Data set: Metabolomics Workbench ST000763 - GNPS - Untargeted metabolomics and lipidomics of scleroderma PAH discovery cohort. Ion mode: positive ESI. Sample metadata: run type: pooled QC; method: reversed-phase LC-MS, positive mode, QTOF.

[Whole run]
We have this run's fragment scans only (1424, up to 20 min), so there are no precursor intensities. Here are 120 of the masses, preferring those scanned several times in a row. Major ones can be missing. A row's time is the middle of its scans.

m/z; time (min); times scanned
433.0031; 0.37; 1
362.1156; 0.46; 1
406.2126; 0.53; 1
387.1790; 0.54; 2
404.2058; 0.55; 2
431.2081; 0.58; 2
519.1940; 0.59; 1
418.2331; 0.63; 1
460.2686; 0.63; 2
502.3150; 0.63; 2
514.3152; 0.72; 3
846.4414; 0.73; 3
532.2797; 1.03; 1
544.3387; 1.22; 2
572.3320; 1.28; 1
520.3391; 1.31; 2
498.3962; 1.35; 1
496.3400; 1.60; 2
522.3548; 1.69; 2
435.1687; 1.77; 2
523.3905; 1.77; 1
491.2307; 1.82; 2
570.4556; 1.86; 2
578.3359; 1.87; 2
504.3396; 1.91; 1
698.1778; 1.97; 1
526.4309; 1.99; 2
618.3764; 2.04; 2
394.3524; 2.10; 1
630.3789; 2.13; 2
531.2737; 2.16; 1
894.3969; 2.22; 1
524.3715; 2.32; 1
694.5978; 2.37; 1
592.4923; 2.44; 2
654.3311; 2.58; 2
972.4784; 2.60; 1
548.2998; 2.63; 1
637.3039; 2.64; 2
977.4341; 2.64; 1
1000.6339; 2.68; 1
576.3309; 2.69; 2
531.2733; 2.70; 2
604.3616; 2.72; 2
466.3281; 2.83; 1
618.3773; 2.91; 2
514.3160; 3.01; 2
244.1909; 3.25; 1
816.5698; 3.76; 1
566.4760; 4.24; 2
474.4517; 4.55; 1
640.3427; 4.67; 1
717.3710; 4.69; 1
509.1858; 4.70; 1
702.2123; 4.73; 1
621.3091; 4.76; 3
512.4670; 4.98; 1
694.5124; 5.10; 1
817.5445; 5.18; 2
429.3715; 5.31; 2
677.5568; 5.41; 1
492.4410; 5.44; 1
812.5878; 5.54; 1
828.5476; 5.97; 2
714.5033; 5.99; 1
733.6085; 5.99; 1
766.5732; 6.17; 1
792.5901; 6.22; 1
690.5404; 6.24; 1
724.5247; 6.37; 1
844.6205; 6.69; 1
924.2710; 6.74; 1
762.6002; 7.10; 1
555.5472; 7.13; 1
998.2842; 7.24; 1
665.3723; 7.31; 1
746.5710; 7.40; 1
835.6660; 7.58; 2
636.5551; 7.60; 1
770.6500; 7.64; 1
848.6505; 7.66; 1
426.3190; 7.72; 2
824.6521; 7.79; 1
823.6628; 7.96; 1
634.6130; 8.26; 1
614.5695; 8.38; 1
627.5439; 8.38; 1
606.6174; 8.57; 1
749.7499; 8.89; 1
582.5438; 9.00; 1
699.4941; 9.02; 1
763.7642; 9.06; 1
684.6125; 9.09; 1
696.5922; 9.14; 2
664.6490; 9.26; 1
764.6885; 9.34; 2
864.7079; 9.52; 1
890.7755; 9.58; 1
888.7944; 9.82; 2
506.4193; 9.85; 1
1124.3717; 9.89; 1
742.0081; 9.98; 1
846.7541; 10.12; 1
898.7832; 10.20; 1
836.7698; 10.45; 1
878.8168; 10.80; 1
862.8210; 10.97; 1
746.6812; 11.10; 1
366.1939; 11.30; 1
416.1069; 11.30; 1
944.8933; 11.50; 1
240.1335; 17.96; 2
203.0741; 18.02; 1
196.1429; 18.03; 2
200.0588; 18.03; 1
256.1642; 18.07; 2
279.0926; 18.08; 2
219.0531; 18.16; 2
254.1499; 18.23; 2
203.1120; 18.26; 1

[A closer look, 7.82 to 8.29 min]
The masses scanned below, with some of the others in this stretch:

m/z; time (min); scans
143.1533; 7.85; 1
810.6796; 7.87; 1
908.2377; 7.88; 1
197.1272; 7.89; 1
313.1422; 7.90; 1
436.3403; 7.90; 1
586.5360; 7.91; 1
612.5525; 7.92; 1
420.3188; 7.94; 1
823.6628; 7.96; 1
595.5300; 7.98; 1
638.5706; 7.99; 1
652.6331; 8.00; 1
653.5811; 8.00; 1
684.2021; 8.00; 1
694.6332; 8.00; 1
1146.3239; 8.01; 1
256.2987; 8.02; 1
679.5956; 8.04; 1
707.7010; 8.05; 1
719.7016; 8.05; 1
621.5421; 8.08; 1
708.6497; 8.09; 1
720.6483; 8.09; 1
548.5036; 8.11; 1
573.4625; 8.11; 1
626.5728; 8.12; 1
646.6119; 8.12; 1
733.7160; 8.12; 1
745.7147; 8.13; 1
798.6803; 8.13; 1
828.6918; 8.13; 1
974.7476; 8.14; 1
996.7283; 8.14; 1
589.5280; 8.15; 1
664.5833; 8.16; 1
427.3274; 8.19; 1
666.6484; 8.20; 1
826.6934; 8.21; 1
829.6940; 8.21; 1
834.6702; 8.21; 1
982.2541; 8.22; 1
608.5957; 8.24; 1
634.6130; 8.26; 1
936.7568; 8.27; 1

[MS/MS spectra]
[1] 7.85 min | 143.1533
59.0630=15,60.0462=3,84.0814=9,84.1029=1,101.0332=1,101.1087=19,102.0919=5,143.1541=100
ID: Tentative composition C8H19N2+. The call may need more than this one scan.

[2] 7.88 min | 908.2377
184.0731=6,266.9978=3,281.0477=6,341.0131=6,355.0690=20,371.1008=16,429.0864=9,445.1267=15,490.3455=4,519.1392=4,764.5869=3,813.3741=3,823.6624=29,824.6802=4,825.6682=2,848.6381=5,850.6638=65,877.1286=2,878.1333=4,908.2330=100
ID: Reads as siloxane background ion. A better scan would help confirm this. Estimated probability 0.93.

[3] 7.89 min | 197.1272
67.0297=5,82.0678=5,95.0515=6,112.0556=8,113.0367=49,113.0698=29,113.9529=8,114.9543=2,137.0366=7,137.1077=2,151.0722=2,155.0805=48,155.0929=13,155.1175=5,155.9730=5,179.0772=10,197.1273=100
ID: Tentative composition C10H17N2O2+. A better scan would help confirm this.

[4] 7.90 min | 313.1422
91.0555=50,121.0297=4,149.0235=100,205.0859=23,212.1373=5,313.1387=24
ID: Tentatively Benzyl butyl phthalate, CCCCOC(=O)c1ccccc1C(=O)OCc1ccccc1 or a related isomer (C19H20O4, [M+H]+). A better scan would help confirm this. Estimated probability 0.67.
Annotated peaks:
149.0235 = C8H5O3+
205.0859 = C12H13O3+

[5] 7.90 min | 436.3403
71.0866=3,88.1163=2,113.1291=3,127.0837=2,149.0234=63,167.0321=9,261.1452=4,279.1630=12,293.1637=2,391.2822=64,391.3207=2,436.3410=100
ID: C26H46NO4+; most likely C26H42O4 as [M+NH4]+. No structure assigned. Estimated probability 0.85. Likely class: Benzene and substituted derivatives. A better scan would help confirm this.
Annotated peaks:
149.0234 = C8H5O3+
391.2822 = C24H39O4+
436.3410 = precursor

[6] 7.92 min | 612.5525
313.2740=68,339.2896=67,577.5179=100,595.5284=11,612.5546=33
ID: Fragments are those of a diacylglycerol. Mass fits DG 16:0_18:1, C37H70O5, as [M+NH4]+. Double-bond positions are not determined.
Annotated peaks:
313.2740 = C19H37O3+
339.2896 = C21H39O3+
577.5179 = C37H69O4+
595.5284 = C37H71O5+
612.5546 = precursor

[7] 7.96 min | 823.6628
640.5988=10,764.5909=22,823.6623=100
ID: C46H93N2NaO6P+; most likely C46H93N2O6P as [M+Na]+. No structure assigned. Estimated probability 0.99. Likely class: Sphingolipids.
Annotated peaks:
640.5988 = C41H79NNaO2+
764.5909 = C43H84NNaO6P+
823.6623 = precursor

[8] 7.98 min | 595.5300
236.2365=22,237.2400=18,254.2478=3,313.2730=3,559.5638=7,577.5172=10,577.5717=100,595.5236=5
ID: Appears at about the same time as scan 6, and the two masses fit one molecule, C37H70O5, as [M+NH4]+ there and [M+H]+ here. So this ion is probably C37H71O5+.

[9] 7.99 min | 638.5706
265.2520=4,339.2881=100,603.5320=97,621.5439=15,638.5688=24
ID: diacylglycerol; DG 18:1_18:1; C39H72O5; [M+NH4]+.
Annotated peaks:
339.2881 = C21H39O3+
603.5320 = C39H71O4+
621.5439 = C39H73O5+
638.5688 = precursor

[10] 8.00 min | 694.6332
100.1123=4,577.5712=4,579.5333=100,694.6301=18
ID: Tentative composition C43H84NO5+. Estimated probability 0.70.
Annotated peaks:
579.5333 = C37H71O4+
694.6301 = precursor

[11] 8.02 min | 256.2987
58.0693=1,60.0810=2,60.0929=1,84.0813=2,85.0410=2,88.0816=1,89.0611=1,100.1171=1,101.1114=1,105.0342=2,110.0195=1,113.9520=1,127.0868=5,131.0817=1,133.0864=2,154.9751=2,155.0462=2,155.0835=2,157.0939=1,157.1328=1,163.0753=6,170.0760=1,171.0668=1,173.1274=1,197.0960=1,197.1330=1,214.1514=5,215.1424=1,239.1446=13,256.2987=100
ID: Fragments with one fitting formula: 60.0810 C3H10N+.

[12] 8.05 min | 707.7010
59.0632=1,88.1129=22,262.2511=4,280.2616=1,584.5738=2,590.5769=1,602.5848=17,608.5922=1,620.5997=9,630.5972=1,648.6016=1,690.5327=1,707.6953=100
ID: Fragments with one fitting formula: 88.1129 C5H14N+. Ranked ion formulas (unconfirmed): C45H91N2O3+ 0.20.

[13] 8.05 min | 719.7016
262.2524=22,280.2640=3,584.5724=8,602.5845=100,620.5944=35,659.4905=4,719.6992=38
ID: Ranked ion formulas (unconfirmed): C46H91N2O3+ 0.75. Top candidate: [M+H]+ of C46H90N2O3. If C46H91N2O3+: fragment formulas: 620.5944 C40H78NO3+, 602.5845 C40H76NO2+, 262.2524 C18H32N+.

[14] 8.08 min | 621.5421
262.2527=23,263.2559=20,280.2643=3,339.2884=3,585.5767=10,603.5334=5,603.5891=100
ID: Tentative composition C39H73O5+. Much of the strong signal is not assigned to this ion.

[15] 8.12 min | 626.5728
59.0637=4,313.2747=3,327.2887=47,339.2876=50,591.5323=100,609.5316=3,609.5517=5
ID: Level 3: DG 17:0_18:1 | C38H72O5 | [M+NH4]+.
Annotated peaks:
327.2887 = C20H39O3+
339.2876 = C21H39O3+
591.5323 = C38H71O4+

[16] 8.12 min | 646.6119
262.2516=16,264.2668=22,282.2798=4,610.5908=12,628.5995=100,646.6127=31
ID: Composition C42H80NO3+; not identified further. Estimated probability 0.99. Likely class: Sphingolipids.
Annotated peaks:
262.2516 = C18H32N+
610.5908 = C42H76NO+
628.5995 = C42H78NO2+
646.6127 = precursor

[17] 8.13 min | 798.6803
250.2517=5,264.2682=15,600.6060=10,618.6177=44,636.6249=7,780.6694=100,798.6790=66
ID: C47H92NO8+; most likely C47H91NO8 as [M+H]+. No structure assigned. Estimated probability 1.00. Likely class: Sphingolipids.
Annotated peaks:
250.2517 = C17H32N+
264.2682 = C18H34N+
600.6060 = C41H78NO+
618.6177 = C41H80NO2+
780.6694 = C47H90NO7+
798.6790 = precursor

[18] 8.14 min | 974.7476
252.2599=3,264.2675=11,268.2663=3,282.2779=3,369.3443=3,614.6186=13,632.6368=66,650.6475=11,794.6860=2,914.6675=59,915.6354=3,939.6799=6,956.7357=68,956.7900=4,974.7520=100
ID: C54H104NO13+; most likely C54H103NO13 as [M+H]+. No structure assigned. Estimated probability 0.99. Likely class: Sphingolipids.
Annotated peaks:
264.2675 = C18H34N+
282.2779 = C18H36NO+
632.6368 = C42H82NO2+
650.6475 = C42H84NO3+
914.6675 = C51H94O13+•
956.7357 = C54H102NO12+
974.7520 = precursor

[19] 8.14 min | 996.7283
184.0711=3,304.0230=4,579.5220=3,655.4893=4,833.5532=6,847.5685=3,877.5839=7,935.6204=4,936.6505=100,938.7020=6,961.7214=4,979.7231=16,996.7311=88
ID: Appears at about the same time as scan 18, and the two masses fit one molecule, C54H103NO13, as [M+H]+ there and [M+Na]+ here. Lipid Hex2Cer 42:1;O2 (C54H103NO13, [M+Na]+); chains and positions are not fixed. This ion alone may not settle the call. Estimated probability 0.92.

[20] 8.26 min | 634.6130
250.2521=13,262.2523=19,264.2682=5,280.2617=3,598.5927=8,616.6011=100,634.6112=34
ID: C41H80NO3+; most likely C41H79NO3 as [M+H]+. No structure assigned. Estimated probability 0.99.
Annotated peaks:
250.2521 = C17H32N+
262.2523 = C18H32N+
264.2682 = C18H34N+
598.5927 = C41H76NO+
616.6011 = C41H78NO2+
634.6112 = precursor

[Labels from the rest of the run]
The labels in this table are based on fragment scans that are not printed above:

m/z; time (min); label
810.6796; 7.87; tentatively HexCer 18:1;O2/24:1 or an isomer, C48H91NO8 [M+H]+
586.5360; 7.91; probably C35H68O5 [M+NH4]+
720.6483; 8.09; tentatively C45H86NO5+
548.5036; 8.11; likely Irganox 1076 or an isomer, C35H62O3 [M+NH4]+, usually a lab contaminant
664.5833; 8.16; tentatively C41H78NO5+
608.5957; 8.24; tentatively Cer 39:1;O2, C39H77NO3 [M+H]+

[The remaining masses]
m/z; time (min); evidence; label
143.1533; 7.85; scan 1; tentatively C8H19N2+
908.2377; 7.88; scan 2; probably a siloxane background ion
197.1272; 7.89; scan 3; tentatively C10H17N2O2+
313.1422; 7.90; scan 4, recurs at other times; tentatively Benzyl butyl phthalate or an isomer, C19H20O4 [M+H]+, usually a lab contaminant (perhaps background, or a peak's tail)
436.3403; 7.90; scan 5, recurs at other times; probably C26H42O4 [M+NH4]+ (perhaps background, or a peak's tail)
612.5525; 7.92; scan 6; DG 16:0_18:1, C37H70O5 [M+NH4]+
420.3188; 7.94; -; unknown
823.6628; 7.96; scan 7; probably C46H93N2O6P [M+Na]+
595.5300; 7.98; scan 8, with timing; probably [M+H]+ of the molecule that gives 612.5525 (DG 16:0_18:1)
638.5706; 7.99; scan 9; DG 18:1_18:1, C39H72O5 [M+NH4]+
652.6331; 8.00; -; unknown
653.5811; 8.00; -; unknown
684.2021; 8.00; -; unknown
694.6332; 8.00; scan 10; tentatively C43H84NO5+
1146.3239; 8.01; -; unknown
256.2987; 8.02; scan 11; unknown
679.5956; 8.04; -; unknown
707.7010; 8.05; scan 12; unknown
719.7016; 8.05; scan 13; unknown
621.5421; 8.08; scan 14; tentatively C39H73O5+ (the spectrum may be mixed)
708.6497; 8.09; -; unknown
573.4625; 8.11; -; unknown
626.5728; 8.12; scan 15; DG 17:0_18:1, C38H72O5 [M+NH4]+
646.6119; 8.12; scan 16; C42H80NO3+
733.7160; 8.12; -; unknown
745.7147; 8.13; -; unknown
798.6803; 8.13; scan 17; probably C47H91NO8 [M+H]+
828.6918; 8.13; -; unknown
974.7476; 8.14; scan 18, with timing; probably [M+H]+ of the molecule that gives 996.7283 (likely Hex2Cer 42:1;O2)
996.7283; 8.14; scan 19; likely Hex2Cer 42:1;O2, C54H103NO13 [M+Na]+
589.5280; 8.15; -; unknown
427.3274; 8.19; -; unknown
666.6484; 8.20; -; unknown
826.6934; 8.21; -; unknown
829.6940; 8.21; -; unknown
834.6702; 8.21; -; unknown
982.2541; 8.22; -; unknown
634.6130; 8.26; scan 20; probably C41H79NO3 [M+H]+
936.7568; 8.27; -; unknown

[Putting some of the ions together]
- At 7.92 min, 2 masses probably come from one molecule, DG 16:0_18:1 (C37H70O5): 612.5525 [M+NH4]+ and 595.5300 [M+H]+.
- At 8.14 min, 2 masses probably come from one molecule, likely Hex2Cer 42:1;O2 (C54H103NO13): 996.7283 [M+Na]+ and 974.7476 [M+H]+.